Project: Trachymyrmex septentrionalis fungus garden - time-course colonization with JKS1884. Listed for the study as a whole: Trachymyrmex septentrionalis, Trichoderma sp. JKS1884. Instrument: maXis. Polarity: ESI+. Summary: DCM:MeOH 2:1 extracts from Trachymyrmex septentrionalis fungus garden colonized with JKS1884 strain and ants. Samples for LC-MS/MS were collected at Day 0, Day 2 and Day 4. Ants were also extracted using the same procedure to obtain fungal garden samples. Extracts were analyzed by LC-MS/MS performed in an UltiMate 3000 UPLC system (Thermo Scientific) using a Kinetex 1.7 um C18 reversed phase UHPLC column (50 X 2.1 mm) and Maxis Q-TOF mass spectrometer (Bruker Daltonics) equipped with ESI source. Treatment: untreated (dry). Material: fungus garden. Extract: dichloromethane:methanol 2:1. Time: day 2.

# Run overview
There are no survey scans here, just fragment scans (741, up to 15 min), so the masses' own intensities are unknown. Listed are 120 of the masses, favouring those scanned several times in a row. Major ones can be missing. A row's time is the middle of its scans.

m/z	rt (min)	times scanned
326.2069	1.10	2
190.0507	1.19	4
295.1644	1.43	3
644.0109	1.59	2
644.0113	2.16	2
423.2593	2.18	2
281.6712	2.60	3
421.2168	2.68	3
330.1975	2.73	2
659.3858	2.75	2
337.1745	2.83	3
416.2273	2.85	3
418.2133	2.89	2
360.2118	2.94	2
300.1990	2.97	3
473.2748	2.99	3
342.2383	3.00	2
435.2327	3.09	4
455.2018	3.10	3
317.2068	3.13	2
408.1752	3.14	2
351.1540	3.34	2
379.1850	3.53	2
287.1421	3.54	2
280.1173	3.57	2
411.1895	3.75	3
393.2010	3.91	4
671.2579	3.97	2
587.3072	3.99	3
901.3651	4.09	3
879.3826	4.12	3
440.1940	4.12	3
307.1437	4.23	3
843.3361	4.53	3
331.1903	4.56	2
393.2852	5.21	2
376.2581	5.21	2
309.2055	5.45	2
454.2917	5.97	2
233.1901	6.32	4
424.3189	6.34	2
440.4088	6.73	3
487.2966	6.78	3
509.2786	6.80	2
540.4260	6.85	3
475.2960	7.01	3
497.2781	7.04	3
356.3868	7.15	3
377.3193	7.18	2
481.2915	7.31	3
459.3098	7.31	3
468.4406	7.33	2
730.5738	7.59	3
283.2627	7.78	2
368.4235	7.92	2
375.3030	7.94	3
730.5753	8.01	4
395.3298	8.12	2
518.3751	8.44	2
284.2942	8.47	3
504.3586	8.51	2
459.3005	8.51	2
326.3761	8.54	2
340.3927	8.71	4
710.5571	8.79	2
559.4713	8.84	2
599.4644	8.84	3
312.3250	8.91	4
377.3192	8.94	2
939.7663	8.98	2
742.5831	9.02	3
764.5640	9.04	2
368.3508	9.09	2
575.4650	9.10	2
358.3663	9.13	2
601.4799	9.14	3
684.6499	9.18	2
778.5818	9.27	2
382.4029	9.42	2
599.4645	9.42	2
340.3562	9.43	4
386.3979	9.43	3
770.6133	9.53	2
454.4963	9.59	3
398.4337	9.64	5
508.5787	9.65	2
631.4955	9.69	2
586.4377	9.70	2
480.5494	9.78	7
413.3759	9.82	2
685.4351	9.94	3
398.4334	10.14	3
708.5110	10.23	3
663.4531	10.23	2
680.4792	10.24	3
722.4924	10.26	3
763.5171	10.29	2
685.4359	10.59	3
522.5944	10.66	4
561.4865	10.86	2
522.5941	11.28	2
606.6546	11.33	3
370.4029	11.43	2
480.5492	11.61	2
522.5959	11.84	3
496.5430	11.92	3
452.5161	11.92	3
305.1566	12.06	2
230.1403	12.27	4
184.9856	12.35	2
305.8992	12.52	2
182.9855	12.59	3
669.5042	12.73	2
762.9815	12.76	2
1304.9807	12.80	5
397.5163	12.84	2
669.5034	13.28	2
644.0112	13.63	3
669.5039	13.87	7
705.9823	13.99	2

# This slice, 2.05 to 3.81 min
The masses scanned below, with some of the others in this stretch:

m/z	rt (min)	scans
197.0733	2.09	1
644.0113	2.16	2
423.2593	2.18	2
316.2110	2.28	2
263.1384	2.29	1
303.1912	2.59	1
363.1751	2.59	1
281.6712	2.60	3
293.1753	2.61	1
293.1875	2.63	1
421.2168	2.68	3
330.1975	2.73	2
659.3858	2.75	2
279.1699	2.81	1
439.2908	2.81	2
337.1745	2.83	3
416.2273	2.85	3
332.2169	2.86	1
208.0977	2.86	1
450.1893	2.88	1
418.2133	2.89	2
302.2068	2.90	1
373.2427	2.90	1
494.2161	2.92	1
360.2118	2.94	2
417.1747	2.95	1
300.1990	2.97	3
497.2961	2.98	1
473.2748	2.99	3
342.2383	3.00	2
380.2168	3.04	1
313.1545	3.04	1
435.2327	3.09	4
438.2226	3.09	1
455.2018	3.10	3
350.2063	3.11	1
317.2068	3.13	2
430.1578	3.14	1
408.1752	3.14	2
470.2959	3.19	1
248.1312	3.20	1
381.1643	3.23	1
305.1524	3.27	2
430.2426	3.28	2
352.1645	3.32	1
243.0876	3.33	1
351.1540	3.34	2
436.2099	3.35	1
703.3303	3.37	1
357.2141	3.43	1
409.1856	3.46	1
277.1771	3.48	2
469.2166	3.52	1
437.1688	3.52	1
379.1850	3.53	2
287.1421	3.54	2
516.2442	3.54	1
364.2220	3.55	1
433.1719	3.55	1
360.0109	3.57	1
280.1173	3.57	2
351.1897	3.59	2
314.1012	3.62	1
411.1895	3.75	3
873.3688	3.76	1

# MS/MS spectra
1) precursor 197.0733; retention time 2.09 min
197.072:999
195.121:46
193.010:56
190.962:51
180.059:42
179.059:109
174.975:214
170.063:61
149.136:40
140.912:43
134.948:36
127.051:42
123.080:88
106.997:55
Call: Precursor loses HCN to 170.063. No formula scored well. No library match.

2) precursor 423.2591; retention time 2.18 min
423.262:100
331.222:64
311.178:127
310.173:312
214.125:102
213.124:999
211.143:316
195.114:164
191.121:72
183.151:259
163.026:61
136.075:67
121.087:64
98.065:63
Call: Ion C21H35N4O5+, likely [M+H]+ of C21H34N4O5; structure open. (p = 0.95). Likely class: Polypeptides.
Annotated peaks: 121.087: C5H13O3+; 183.151: C10H19N2O+; 195.114: C10H15N2O2+; 213.124: C10H17N2O3+; 423.262: C21H35N4O5+ precursor
Chance of each structure for C21H34N4O5 [M+H]+: CC(C)CC(N)C(=O)N1CCCC1C(=O)N1CCCC1C(=O)N1CCCC1C(=O)O (in silico): 0.10; CCC(C)C(N)C(=O)N1CCCC1C(=O)N1CCCC1C(=O)N1CCCC1C(=O)O (in silico): 0.09; other: 0.81

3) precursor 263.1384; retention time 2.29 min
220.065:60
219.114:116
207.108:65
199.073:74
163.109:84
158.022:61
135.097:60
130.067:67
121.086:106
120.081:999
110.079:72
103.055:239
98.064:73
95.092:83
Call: Ion C14H19N2O3+, likely [M+H]+ of C14H18N2O3; structure open. (p = 0.91).
Annotated peaks: 103.055: C8H7+; 120.081: C8H10N+; 163.109: C6H15N2O3+; 219.114: C12H15N2O2+

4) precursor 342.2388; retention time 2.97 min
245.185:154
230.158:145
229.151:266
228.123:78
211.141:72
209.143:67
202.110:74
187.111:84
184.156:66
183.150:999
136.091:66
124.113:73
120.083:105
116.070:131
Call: Ion C17H32N3O4+, likely [M+H]+ of C17H31N3O4; structure open. A better scan would help confirm this. (p = 0.88).
Annotated peaks: 116.070: C5H10NO2+; 124.113: C8H14N+; 183.150: C10H19N2O+; 202.110: C9H16NO4+; 228.123: C11H18NO4+
Chance of each structure for C17H31N3O4 [M+H]+: diprotin A, CCC(C)C(N)C(=O)N1CCCC1C(=O)NC(C(=O)O)C(C)CC: 0.19; other: 0.81

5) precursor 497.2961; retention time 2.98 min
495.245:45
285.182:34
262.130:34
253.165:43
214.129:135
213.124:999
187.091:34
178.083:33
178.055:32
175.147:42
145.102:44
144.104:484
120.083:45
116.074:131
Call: Ion C24H41N4O7+, likely [M+H]+ of C24H40N4O7; structure open. (p = 0.79). Likely class: Polypeptides.
Annotated peaks: 145.102: C11H13+; 213.124: C10H17N2O3+

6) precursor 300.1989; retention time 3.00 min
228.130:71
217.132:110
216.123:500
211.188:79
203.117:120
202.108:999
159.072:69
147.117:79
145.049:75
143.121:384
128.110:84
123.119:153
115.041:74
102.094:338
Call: No formula scored well. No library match.

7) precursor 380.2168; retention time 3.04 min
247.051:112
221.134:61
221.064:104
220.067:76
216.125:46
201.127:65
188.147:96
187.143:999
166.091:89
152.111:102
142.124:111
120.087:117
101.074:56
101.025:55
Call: Ion formula probably C19H30N3O5+.

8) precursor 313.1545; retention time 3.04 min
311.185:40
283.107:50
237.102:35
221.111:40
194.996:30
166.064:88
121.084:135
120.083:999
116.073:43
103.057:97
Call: Composition C18H21N2O3+; not identified further. A better scan would help confirm this. Much of the strong signal is not assigned to this ion.

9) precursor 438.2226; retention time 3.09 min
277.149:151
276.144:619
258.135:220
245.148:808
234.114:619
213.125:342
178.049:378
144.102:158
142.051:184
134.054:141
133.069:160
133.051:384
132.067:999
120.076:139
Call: Ion C21H32N3O7+, likely [M+H]+ of C21H31N3O7; structure open. (p = 0.82).
Annotated peaks: 132.067: C5H10NO3+; 133.051: C5H9O4+; 142.051: C6H8NO3+; 144.102: C7H14NO2+; 213.125: C10H17N2O3+; 234.114: C13H16NO3+; 258.135: C12H20NO5+; 276.144: C12H22NO6+

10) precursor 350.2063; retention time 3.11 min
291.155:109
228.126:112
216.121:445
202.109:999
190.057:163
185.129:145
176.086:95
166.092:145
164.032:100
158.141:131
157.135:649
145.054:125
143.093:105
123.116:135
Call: Ion formula probably C18H28N3O4+. (p = 0.59).
Annotated peaks: 145.054: C9H7NO+•; 157.135: C8H17N2O+; 185.129: C9H17N2O2+; 202.109: C9H16NO4+; 228.126: C11H18NO4+

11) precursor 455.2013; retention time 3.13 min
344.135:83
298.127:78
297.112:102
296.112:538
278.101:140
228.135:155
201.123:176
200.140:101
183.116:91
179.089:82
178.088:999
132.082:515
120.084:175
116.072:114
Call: By mass alone: 132.082 C9H10N+, 116.072 C5H10NO2+. No formula scored well. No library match.

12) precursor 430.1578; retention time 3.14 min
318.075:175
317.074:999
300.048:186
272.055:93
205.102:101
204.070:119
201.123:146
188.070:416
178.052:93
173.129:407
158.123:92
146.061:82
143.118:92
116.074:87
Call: Ion formula probably C19H25N3NaO7+. This ion alone may not settle the call. (p = 0.62).
Annotated peaks: 143.118: C7H15N2O+; 146.061: C9H8NO+; 173.129: C8H17N2O2+; 188.070: C9H11NNaO2+; 201.123: C7H18N2NaO3+; 204.070: C14H8N2+•; 205.102: C16H13+; 272.055: C12H11NNaO5+; 300.048: C13H11NNaO6+

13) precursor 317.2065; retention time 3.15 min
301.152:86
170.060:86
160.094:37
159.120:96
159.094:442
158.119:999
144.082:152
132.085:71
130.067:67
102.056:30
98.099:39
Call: Ion C15H29N2O5+, likely [M+H]+ of C15H28N2O5; structure open. (p = 0.85).
Annotated peaks: 130.067: C9H8N+; 144.082: C10H10N+; 158.119: C8H16NO2+; 170.060: C11H8NO+

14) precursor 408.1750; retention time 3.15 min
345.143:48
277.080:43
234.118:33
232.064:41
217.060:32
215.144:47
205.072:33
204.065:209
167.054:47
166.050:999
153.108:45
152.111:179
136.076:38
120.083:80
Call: Ion formula probably C19H26N3O7+. (p = 0.60).
Annotated peaks: 166.050: C8H8NO3+; 215.144: C15H19O+

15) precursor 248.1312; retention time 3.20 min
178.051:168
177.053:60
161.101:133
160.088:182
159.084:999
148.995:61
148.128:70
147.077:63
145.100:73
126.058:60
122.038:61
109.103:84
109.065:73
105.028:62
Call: Ion formula probably C11H22NO3S+. (p = 0.59).
Annotated peaks: 109.065: C7H9O+; 109.103: C8H13+; 159.084: C8H15OS+; 161.101: C8H17OS+

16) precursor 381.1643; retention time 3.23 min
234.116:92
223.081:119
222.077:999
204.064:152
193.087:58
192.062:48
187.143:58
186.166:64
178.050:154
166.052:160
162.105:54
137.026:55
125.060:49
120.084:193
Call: Ion formula probably C18H25N2O7+. (p = 0.61).
Annotated peaks: 125.060: C7H9O2+; 178.050: C9H8NO3+; 193.087: C11H13O3+; 222.077: C11H12NO4+

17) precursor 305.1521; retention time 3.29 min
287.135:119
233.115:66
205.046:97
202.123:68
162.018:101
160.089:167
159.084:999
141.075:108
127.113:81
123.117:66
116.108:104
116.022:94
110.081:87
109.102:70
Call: Ion C13H25N2O4S+, likely [M+H]+ of C13H24N2O4S; structure open. A better scan would help confirm this. (p = 0.91).
Annotated peaks: 109.102: C8H13+; 116.108: C6H14NO+; 123.117: C9H15+; 127.113: C8H15O+; 141.075: C8H13S+; 159.084: C8H15OS+; 202.123: C13H16NO+

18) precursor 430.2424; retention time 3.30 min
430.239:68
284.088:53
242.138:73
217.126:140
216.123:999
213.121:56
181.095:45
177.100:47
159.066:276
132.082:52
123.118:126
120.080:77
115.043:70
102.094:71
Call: Likely COC(=O)CCC(=O)OCCN1C(C)(C)CC(OC(=O)CCC(=O)OC)CC1(C)C (C21H35NO8, [M+H]+). (p = 0.74).
Annotated peaks: 120.080: C8H10N+; 123.118: C9H15+; 132.082: C9H10N+; 159.066: C7H11O4+ (*CCOC(=O)CCC(=O)OC); 216.123: C10H18NO4+
Chance of each structure for C21H35NO8 [M+H]+: COC(=O)CCC(=O)OCCN1C(C)(C)CC(OC(=O)CCC(=O)OC)CC1(C)C: 0.74; other: 0.26

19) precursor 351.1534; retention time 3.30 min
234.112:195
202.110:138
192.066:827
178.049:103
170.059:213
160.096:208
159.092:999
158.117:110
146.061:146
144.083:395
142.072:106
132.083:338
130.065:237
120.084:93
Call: Ion formula probably C17H23N2O6+. A better scan would help confirm this. (p = 0.78).
Annotated peaks: 130.065: C9H8N+; 146.061: C9H8NO+; 159.092: C10H11N2+; 170.059: C8H10O4+•; 192.066: C10H10NO3+; 202.110: C9H16NO4+; 234.112: C13H16NO3+
Chance of each structure for C17H22N2O6 [M+H]+: CC(C)CC(C(=O)NC(C)C(=O)O)N1Cc2c(O)cc(O)cc2C1=O (in silico): 0.11; other: 0.89

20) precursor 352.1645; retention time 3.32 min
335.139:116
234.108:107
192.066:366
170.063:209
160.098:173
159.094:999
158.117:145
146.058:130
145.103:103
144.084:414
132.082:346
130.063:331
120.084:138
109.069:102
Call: Ion formula probably C20H22N3O3+. A better scan would help confirm this. Much of the strong signal is not assigned to this ion.

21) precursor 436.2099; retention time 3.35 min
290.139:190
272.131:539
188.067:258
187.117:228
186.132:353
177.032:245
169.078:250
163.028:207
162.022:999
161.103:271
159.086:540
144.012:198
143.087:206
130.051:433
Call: Ion formula probably C18H34N3O7S+. (p = 0.58).
Annotated peaks: 130.051: C5H8NO3+; 143.087: C11H11+; 144.012: C5H6NO2S+; 162.022: C5H8NO3S+; 186.132: C10H20NS+; 187.117: C10H19OS+; 188.067: C6H10N3O4+; 272.131: C13H22NO3S+; 290.139: C16H20NO4+
Chance of each structure for C18H33N3O7S [M+H]+: Glutamyl-S-(C8H17O)-cysteinylglycine, CCCCCCCC(O)SCC(NC(=O)CCC(N)C(=O)O)C(=O)NCC(=O)O: 0.12; CCC(O)CCCCCSCC(NC(=O)CCC(N)C(=O)O)C(=O)NCC(=O)O (in silico): 0.09; other: 0.79

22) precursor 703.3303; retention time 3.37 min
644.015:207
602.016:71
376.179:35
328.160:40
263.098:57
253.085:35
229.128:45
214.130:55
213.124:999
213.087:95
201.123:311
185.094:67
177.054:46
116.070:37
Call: Ion C33H47N6O11+, likely [M+H]+ of C33H46N6O11; structure open. (p = 0.76).
Annotated peaks: 185.094: C8H13N2O3+; 213.124: C10H17N2O3+; 263.098: C8H15N4O6+

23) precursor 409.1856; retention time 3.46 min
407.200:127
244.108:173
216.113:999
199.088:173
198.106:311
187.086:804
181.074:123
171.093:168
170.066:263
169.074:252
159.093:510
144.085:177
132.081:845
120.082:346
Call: Composition C22H25N4O4+; not identified further. (p = 0.99).
Annotated peaks: 120.082: C8H10N+; 132.081: C9H10N+; 159.093: C10H11N2+; 171.093: C11H11N2+; 187.086: C11H11N2O+; 198.106: C14H14O+•; 199.088: C12H11N2O+; 216.113: C12H14N3O+; 244.108: C13H14N3O2+

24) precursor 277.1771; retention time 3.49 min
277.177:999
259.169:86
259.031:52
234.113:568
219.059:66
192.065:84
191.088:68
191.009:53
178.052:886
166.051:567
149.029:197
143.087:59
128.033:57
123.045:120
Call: Ion formula probably C15H26NaO3+. A better scan would help confirm this. Much of the strong signal is not assigned to this ion.

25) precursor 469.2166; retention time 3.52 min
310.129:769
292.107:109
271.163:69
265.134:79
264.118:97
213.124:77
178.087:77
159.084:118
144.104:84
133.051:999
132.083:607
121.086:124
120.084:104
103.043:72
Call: By mass alone: 121.086 C5H13O3+. No formula scored well. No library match.

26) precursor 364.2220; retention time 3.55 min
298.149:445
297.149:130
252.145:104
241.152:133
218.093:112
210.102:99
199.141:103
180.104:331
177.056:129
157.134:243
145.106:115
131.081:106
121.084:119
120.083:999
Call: Ion formula probably C19H30N3O4+. Much of the strong signal is not assigned to this ion.

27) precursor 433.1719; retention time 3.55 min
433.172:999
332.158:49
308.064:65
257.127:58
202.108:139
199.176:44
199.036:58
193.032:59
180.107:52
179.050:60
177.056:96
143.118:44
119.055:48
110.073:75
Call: Ion formula probably C23H26N2NaO5+. (p = 0.68).
Annotated peaks: 143.118: C7H15N2O+; 177.056: C10H9O3+; 179.050: C13H7O+; 202.108: C9H16NO4+; 257.127: C13H18N2NaO2+; 433.172: C23H26N2NaO5+ precursor
Chance of each structure for C23H26N2O5 [M+Na]+: Quinaprilat, CC(NC(CCc1ccccc1)C(=O)O)C(=O)N1Cc2ccccc2CC1C(=O)O: 0.10; COc1cc(C=CC(=O)NCCCCNC(=O)C=Cc2ccc(O)cc2)ccc1O: 0.05; COc1cc(C=CC(=O)N2CCC(Nc3ccc4c(c3)OCCO4)CC2)ccc1O: 0.04; other: 0.81

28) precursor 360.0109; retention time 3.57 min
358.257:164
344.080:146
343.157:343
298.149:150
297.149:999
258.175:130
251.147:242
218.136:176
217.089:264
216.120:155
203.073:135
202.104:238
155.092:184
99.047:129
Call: No formula scored well. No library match.

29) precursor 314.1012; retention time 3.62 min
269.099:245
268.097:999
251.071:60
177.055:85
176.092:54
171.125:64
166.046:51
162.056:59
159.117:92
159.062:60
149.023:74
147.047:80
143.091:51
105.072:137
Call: Ion formula probably C17H16NO5+. (p = 0.59).
Annotated peaks: 149.023: C8H5O3+; 162.056: C9H8NO2+; 177.055: C10H9O3+; 251.071: C16H11O3+; 268.097: C16H14NO3+

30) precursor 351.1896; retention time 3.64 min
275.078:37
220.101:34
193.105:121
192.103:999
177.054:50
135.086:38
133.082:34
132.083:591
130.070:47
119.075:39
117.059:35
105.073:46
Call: Ion formula probably C18H27N2O5+. A better scan would help confirm this. (p = 0.85).
Annotated peaks: 192.103: C11H14NO2+

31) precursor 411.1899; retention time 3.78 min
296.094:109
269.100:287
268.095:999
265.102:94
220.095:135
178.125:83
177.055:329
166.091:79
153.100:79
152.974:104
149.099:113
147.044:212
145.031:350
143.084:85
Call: Ion formula probably C23H27N2O5+. A better scan would help confirm this.

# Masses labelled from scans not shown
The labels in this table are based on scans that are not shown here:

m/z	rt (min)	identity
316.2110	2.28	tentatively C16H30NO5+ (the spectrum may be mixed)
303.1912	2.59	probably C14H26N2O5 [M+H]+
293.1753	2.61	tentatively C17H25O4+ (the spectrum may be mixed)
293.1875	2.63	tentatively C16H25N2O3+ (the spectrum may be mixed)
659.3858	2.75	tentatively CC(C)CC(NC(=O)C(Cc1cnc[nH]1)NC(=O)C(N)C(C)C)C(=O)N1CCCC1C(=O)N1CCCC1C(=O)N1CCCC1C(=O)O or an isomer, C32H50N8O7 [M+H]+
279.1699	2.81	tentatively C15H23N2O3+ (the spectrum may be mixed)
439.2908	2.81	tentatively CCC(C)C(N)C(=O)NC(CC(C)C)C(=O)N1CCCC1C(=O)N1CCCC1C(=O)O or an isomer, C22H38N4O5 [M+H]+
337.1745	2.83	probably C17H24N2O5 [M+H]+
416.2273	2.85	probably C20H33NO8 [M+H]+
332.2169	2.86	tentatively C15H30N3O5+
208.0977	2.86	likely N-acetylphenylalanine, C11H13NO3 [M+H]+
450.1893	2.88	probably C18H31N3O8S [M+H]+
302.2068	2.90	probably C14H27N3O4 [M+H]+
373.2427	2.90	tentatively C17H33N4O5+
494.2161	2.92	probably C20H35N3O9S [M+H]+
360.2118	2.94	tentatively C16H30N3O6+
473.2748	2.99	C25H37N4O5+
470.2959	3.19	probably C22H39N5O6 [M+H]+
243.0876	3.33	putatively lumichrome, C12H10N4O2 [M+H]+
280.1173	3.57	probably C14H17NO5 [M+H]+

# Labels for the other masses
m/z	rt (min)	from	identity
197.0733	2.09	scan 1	no label
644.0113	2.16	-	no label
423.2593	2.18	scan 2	probably C21H34N4O5 [M+H]+
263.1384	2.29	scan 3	probably C14H18N2O3 [M+H]+
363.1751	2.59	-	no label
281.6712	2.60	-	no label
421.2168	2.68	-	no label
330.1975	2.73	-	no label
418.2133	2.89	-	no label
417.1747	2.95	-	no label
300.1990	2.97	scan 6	no label
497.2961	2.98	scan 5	probably C24H40N4O7 [M+H]+
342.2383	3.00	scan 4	probably C17H31N3O4 [M+H]+
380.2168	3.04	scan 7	tentatively C19H30N3O5+
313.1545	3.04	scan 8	probably C18H21N2O3+ (the spectrum may be mixed)
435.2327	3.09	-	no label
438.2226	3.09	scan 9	probably C21H31N3O7 [M+H]+
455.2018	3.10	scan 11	no label
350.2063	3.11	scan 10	tentatively C18H28N3O4+
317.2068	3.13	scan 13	probably C15H28N2O5 [M+H]+
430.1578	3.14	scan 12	tentatively C19H25N3NaO7+
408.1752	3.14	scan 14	tentatively C19H26N3O7+
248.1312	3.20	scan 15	tentatively C11H22NO3S+
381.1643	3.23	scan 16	tentatively C18H25N2O7+
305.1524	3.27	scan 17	probably C13H24N2O4S [M+H]+
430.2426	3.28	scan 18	likely COC(=O)CCC(=O)OCCN1C(C)(C)CC(OC(=O)CCC(=O)OC)CC1(C)C, C21H35NO8 [M+H]+, usually a lab contaminant
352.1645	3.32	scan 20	tentatively C20H22N3O3+ (the spectrum may be mixed)
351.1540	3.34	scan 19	tentatively C17H23N2O6+
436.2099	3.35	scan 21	tentatively C18H34N3O7S+
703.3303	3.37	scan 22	probably C33H46N6O11 [M+H]+
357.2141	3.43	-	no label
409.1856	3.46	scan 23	C22H25N4O4+
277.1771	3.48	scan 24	tentatively C15H26NaO3+ (the spectrum may be mixed)
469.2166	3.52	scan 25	no label
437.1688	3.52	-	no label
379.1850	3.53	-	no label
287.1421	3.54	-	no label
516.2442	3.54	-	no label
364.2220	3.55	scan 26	tentatively C19H30N3O4+ (the spectrum may be mixed)
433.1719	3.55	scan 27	tentatively C23H26N2NaO5+
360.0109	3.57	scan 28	no label
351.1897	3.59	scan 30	tentatively C18H27N2O5+
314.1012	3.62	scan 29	tentatively C17H16NO5+
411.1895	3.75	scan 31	tentatively C23H27N2O5+
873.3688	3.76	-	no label